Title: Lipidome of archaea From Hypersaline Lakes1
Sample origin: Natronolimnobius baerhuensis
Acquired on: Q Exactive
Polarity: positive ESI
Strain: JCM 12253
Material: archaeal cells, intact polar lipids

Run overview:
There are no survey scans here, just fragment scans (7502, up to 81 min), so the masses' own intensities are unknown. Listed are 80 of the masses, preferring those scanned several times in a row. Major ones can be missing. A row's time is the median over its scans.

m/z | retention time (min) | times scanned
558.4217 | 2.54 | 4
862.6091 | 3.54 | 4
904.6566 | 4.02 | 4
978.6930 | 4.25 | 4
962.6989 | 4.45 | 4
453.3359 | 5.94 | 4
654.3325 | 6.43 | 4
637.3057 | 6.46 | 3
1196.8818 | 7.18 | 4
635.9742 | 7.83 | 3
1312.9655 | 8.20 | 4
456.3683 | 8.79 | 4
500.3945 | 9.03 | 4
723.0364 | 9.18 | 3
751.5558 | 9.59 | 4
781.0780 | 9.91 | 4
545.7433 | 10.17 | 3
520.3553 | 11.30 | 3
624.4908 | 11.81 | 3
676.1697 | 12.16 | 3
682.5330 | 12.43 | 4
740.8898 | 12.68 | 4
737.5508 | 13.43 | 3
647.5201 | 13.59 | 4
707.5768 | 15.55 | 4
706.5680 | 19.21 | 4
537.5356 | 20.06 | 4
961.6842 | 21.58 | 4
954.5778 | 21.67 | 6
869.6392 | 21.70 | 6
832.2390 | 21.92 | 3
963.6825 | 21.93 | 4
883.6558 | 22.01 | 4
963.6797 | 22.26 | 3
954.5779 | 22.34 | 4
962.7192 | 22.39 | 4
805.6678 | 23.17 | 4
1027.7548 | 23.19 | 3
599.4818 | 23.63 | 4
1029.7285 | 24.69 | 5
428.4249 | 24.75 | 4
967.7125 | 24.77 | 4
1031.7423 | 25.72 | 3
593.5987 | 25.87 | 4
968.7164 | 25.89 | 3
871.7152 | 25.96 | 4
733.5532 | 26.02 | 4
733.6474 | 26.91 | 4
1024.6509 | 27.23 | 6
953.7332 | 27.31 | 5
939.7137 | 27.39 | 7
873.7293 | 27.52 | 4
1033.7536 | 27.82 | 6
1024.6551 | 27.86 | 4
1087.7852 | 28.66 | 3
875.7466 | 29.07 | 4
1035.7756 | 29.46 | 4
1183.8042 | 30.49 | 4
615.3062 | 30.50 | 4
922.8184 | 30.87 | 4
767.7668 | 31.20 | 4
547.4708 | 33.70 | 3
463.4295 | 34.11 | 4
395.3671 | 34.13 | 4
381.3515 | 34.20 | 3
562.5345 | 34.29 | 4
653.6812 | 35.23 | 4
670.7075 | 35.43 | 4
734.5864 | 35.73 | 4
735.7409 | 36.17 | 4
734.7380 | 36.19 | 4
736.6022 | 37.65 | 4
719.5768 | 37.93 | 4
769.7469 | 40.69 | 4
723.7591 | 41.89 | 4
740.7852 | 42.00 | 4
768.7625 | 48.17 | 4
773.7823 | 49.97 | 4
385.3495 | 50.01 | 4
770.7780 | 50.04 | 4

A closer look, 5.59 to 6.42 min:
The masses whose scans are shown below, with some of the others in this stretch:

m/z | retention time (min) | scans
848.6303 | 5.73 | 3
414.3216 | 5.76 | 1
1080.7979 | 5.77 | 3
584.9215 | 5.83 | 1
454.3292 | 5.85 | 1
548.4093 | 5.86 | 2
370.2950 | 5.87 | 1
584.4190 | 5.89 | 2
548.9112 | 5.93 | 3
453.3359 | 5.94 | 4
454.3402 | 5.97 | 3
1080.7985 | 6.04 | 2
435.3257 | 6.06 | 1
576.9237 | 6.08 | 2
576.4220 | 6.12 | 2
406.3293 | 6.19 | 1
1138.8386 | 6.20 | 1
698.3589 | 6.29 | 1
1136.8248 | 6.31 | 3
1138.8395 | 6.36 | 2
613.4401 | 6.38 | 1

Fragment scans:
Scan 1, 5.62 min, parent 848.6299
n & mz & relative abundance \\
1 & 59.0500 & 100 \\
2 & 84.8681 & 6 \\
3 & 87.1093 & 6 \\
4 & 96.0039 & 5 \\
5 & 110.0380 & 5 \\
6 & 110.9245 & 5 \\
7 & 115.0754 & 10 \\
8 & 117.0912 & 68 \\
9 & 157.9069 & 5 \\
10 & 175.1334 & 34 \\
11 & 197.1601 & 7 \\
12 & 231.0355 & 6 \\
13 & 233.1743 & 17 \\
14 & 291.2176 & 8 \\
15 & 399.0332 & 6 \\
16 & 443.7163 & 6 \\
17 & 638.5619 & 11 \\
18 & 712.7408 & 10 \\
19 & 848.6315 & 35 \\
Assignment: Tentatively CC(O)COC(C)COC(C)COC(C)COC(C)COC(C)COC(C)COC(C)COC(C)COC(C)COC(C)COC(C)COC(C)COC(C)CO or a related isomer (C42H86O15, [M+NH4]+). Estimated probability 0.52.
Peak assignments: 59.0500 = C3H7O+ | 115.0754 = C6H11O2+ | 117.0912 = C6H13O2+ | 175.1334 = C9H19O3+ | 291.2176 = C15H31O5+ | 848.6315 = precursor
Possible structures for C42H86O15 [M+NH4]+ (probability): CC(O)COC(C)COC(C)COC(C)COC(C)COC(C)COC(C)COC(C)COC(C)COC(C)COC(C)COC(C)COC(C)COC(C)CO 0.45 | not listed 0.55

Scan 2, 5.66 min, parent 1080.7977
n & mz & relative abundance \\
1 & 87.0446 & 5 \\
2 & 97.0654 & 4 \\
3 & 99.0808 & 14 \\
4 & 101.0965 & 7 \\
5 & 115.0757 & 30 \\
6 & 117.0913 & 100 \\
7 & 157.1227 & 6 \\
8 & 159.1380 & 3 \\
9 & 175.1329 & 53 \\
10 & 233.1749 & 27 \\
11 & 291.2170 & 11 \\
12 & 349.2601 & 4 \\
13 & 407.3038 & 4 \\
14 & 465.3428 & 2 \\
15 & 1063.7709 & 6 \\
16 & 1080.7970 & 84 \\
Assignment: Tentatively CC(O)COC(C)COC(C)COC(C)COC(C)COC(C)COC(C)COC(C)COC(C)COC(C)COC(C)COC(C)COC(C)COC(C)COC(C)COC(C)COC(C)COC(C)CO or a related isomer (C54H110O19, [M+NH4]+). Estimated probability 0.51.
Peak assignments: 87.0446 = C4H7O2+ | 99.0808 = C6H11O+ | 101.0965 = C6H13O+ | 115.0757 = C6H11O2+ | 117.0913 = C6H13O2+ | 157.1227 = C9H17O2+ | 175.1329 = C9H19O3+ | 233.1749 = C12H25O4+ | 291.2170 = C15H31O5+ | 349.2601 = C18H37O6+ | 1080.7970 = precursor
Possible structures for C54H110O19 [M+NH4]+ (probability): CC(O)COC(C)COC(C)COC(C)COC(C)COC(C)COC(C)COC(C)COC(C)COC(C)COC(C)COC(C)COC(C)COC(C)COC(C)COC(C)COC(C)COC(C)CO 0.37 | not listed 0.63

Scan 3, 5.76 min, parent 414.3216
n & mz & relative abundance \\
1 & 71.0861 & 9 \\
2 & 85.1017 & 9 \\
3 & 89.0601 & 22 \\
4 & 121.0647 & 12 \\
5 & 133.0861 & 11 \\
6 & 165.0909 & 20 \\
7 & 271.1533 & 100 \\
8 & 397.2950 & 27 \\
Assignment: The ion is C23H44NO5+.

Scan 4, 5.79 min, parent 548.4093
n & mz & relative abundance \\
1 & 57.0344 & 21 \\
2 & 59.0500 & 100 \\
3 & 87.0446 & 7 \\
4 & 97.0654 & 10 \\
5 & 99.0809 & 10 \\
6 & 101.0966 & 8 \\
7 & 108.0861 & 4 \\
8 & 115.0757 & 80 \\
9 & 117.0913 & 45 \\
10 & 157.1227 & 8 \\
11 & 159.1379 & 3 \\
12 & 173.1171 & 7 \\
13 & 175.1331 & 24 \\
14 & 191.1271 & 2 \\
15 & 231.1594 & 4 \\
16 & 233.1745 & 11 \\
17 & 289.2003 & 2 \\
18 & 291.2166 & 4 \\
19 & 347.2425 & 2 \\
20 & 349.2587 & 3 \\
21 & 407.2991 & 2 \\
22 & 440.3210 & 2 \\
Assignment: Small ions: 157.1227 C9H17O2+, 117.0913 C6H13O2+, 115.0757 C6H11O2+, 101.0966 C6H13O+, 99.0809 C6H11O+, 97.0654 C6H9O+, 87.0446 C4H7O2+. Formula: undetermined. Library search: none.

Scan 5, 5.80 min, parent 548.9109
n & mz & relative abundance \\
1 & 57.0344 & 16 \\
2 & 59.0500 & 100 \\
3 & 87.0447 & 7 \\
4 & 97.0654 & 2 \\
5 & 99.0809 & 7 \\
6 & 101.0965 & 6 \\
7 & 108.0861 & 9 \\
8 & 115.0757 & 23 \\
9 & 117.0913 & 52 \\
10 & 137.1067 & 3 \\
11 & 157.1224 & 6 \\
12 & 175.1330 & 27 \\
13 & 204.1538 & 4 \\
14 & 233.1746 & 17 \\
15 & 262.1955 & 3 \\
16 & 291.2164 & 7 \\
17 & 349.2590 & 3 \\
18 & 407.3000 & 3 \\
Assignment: Small ions: 117.0913 C6H13O2+, 115.0757 C6H11O2+, 101.0965 C6H13O+, 99.0809 C6H11O+, 87.0447 C4H7O2+. Formula: undetermined. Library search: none.

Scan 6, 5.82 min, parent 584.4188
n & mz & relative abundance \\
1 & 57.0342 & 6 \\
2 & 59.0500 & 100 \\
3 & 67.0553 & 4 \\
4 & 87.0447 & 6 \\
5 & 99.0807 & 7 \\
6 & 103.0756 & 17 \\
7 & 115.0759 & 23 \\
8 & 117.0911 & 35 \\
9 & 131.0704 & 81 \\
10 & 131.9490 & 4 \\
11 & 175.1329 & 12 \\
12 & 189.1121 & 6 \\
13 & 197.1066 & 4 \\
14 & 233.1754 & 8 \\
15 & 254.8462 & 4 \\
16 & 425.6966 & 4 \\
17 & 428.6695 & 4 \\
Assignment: Small ions: 131.0704 C6H11O3+, 117.0911 C6H13O2+, 115.0759 C6H11O2+, 103.0756 C5H11O2+, 99.0807 C6H11O+, 87.0447 C4H7O2+, 57.0342 C3H5O+. Formula: undetermined. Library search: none.

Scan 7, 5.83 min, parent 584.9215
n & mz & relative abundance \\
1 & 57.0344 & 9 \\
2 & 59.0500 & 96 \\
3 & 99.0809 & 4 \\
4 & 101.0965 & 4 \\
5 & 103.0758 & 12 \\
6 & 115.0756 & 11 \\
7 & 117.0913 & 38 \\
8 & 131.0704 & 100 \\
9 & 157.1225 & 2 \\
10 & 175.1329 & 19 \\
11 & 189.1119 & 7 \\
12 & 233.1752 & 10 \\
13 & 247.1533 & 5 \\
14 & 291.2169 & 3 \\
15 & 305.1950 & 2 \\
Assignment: Small ions: 131.0704 C6H11O3+, 117.0913 C6H13O2+, 115.0756 C6H11O2+, 103.0758 C5H11O2+. Formula: undetermined. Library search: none.

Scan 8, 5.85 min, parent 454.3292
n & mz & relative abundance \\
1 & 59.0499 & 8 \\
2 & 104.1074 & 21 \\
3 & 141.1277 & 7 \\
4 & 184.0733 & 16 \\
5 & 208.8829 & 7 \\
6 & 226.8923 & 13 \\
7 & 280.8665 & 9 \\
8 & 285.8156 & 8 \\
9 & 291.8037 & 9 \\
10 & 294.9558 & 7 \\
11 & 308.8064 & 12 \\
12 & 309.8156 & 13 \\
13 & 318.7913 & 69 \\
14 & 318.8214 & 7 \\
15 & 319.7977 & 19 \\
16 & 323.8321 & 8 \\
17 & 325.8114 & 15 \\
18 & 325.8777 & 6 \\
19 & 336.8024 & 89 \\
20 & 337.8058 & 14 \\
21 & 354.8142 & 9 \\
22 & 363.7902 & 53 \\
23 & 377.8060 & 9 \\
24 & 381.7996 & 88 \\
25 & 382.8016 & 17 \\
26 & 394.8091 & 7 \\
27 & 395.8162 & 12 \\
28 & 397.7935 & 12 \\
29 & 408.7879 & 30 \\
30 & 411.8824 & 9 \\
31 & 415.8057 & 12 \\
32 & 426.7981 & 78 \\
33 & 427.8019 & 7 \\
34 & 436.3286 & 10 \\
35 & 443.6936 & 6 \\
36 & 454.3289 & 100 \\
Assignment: Small ions: 141.1277 C9H17O+, 104.1074 C5H14NO+, 59.0499 C3H7O+. Formula: undetermined. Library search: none.

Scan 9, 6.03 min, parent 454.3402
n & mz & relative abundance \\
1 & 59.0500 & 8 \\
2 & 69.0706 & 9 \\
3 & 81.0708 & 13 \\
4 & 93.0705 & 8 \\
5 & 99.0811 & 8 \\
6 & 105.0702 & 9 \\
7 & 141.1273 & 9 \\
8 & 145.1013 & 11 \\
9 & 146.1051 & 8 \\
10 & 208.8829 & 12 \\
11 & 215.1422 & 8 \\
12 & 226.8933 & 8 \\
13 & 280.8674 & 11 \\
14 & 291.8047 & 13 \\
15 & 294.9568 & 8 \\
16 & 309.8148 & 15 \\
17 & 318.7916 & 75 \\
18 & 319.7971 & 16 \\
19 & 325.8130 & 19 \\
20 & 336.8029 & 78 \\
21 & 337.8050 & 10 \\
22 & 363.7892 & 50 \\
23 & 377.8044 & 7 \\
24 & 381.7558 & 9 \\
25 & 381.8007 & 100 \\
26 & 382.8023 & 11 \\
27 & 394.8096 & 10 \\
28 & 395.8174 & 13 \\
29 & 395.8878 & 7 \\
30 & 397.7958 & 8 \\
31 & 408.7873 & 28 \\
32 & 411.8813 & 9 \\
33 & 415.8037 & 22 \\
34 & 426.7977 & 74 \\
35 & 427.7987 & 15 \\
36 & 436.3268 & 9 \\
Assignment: Small ions: 145.1013 C11H13+, 105.0702 C8H9+, 99.0811 C6H11O+, 93.0705 C7H9+, 81.0708 C6H9+, 69.0706 C5H9+. Formula: undetermined. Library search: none.

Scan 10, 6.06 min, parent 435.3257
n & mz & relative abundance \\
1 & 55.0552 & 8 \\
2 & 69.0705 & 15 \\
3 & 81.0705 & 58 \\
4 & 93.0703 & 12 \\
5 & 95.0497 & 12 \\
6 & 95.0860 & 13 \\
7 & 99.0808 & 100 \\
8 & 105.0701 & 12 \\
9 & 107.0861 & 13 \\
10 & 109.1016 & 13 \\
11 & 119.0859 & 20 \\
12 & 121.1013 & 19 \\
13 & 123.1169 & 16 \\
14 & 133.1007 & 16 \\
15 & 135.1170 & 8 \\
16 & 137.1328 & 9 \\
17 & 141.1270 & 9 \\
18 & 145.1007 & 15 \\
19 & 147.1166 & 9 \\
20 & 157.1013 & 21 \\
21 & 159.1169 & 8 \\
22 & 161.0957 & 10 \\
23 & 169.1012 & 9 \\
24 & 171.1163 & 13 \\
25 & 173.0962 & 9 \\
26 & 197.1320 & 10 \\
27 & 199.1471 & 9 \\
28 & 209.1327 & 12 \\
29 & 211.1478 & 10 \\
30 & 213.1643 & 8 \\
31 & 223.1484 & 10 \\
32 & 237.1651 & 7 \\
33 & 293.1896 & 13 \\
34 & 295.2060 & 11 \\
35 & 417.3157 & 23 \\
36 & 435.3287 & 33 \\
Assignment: The ion is C30H43O2+. Estimated probability 0.99.
Peak assignments: 55.0552 = C4H7+ | 69.0705 = C5H9+ | 81.0705 = C6H9+ | 93.0703 = C7H9+ | 95.0497 = C6H7O+ | 95.0860 = C7H11+ | 99.0808 = C6H11O+ | 105.0701 = C8H9+ | 107.0861 = C8H11+ | 109.1016 = C8H13+ | 119.0859 = C9H11+ | 121.1013 = C9H13+ | 123.1169 = C9H15+ | 135.1170 = C10H15+ | 137.1328 = C10H17+ | 147.1166 = C11H15+ | 157.1013 = C12H13+ | 159.1169 = C12H15+ | 169.1012 = C13H13+ | 173.0962 = C12H13O+ | 209.1327 = C16H17+ | 213.1643 = C16H21+ | 223.1484 = C17H19+ | 237.1651 = C18H21+ | 295.2060 = C21H27O+ | 417.3157 = C30H41O+ | 435.3287 = precursor

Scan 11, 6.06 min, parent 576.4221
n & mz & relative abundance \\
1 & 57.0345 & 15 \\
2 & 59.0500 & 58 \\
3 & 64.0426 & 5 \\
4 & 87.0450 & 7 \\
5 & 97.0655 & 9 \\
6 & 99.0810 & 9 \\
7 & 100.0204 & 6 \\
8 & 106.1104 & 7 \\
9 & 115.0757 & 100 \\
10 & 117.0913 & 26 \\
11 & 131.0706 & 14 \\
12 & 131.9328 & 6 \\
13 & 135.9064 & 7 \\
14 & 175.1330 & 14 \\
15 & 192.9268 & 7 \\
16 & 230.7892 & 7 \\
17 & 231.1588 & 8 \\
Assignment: Small ions: 131.0706 C6H11O3+, 117.0913 C6H13O2+, 115.0757 C6H11O2+, 99.0810 C6H11O+, 97.0655 C6H9O+, 87.0450 C4H7O2+. Formula: undetermined. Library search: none.

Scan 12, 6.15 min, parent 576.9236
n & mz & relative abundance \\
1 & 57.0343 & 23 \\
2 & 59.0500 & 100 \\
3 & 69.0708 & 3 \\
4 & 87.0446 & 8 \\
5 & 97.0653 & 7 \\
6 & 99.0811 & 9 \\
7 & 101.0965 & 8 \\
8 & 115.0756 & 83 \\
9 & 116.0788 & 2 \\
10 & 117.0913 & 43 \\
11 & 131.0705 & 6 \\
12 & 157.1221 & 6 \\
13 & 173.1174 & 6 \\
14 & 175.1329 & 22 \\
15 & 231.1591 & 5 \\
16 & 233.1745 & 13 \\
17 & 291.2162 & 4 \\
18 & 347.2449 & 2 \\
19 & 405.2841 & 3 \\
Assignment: Small ions: 131.0705 C6H11O3+, 117.0913 C6H13O2+, 115.0756 C6H11O2+, 101.0965 C6H13O+, 99.0811 C6H11O+, 97.0653 C6H9O+, 87.0446 C4H7O2+. Formula: undetermined. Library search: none.

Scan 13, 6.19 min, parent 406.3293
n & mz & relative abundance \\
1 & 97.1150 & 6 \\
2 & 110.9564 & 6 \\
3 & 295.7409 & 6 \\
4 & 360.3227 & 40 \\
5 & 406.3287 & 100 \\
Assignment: The ion is C23H45NNaO3+. Another ion of the same compound would help confirm this.

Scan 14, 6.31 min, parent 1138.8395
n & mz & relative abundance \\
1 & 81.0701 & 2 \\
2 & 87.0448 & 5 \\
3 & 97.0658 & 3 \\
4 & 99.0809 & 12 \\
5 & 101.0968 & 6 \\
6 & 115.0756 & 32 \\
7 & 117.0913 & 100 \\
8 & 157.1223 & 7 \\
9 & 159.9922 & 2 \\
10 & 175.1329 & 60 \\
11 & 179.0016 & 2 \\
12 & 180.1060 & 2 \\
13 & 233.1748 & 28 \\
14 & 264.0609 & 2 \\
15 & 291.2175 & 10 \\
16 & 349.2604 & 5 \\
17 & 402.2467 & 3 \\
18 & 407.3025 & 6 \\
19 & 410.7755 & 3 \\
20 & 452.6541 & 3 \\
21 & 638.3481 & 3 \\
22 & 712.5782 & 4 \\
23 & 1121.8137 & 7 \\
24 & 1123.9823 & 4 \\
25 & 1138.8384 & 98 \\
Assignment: [M+NH4]+ of C57H116O20; best candidate, uncertain: CC(O)COC(C)COC(C)COC(C)COC(C)COC(C)COC(C)COC(C)COC(C)COC(C)COC(C)COC(C)COC(C)COC(C)COC(C)COC(C)COC(C)COC(C)COC(C)CO. Estimated probability 0.67.
Peak assignments: 87.0448 = C4H7O2+ | 99.0809 = C6H11O+ | 101.0968 = C6H13O+ | 115.0756 = C6H11O2+ | 117.0913 = C6H13O2+ | 157.1223 = C9H17O2+ | 175.1329 = C9H19O3+ | 233.1748 = C12H25O4+ | 291.2175 = C15H31O5+ | 349.2604 = C18H37O6+ | 407.3025 = C21H43O7+ | 1138.8384 = precursor
Possible structures for C57H116O20 [M+NH4]+ (probability): CC(O)COC(C)COC(C)COC(C)COC(C)COC(C)COC(C)COC(C)COC(C)COC(C)COC(C)COC(C)COC(C)COC(C)COC(C)COC(C)COC(C)COC(C)COC(C)CO 0.67 | not listed 0.33

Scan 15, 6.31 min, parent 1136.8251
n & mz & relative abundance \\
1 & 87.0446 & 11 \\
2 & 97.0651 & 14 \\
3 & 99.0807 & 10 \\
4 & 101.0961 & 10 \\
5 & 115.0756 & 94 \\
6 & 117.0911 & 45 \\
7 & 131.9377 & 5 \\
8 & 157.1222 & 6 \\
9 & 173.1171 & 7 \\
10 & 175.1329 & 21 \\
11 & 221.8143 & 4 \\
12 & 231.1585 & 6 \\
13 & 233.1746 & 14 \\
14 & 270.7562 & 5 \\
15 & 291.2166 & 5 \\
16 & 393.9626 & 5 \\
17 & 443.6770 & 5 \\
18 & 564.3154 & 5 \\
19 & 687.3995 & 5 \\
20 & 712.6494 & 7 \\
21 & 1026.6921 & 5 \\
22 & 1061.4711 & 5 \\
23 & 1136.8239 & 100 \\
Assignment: Small ions: 117.0911 C6H13O2+, 115.0756 C6H11O2+, 101.0961 C6H13O+, 99.0807 C6H11O+, 97.0651 C6H9O+, 87.0446 C4H7O2+. Formula: undetermined. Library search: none.

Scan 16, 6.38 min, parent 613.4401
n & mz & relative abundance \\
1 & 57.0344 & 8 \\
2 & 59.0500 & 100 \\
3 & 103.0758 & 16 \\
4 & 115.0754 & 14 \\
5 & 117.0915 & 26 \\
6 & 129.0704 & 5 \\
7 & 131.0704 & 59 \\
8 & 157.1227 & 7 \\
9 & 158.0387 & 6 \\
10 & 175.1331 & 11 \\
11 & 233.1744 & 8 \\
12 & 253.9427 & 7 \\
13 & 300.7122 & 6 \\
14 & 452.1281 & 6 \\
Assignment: Small ions: 157.1227 C9H17O2+, 131.0704 C6H11O3+, 129.0704 C10H9+, 117.0915 C6H13O2+, 115.0754 C6H11O2+, 103.0758 C5H11O2+. Formula: undetermined. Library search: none.

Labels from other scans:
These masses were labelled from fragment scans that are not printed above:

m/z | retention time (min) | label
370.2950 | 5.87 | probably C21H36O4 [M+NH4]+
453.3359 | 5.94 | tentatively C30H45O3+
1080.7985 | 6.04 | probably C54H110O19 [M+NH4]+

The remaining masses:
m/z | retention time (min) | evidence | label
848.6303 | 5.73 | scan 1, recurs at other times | tentatively CC(O)COC(C)COC(C)COC(C)COC(C)COC(C)COC(C)COC(C)COC(C)COC(C)COC(C)COC(C)COC(C)COC(C)CO or an isomer, C42H86O15 [M+NH4]+, usually a lab contaminant (perhaps background, or a peak's tail)
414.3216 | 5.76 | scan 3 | probably C23H44NO5+
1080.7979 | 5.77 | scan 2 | tentatively CC(O)COC(C)COC(C)COC(C)COC(C)COC(C)COC(C)COC(C)COC(C)COC(C)COC(C)COC(C)COC(C)COC(C)COC(C)COC(C)COC(C)COC(C)CO or an isomer, C54H110O19 [M+NH4]+, usually a lab contaminant
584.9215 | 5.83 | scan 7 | not assigned
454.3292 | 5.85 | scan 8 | not assigned
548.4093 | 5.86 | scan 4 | not assigned
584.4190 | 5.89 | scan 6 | not assigned
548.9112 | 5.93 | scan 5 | not assigned
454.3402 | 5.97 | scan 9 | not assigned
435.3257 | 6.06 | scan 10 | C30H43O2+
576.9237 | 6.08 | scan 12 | not assigned
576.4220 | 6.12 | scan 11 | not assigned
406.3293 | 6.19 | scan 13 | probably C23H45NNaO3+
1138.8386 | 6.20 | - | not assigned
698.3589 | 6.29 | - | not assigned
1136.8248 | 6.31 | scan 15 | not assigned
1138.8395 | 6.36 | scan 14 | tentatively CC(O)COC(C)COC(C)COC(C)COC(C)COC(C)COC(C)COC(C)COC(C)COC(C)COC(C)COC(C)COC(C)COC(C)COC(C)COC(C)COC(C)COC(C)COC(C)CO, C57H116O20 [M+NH4]+, usually a lab contaminant
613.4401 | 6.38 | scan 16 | not assigned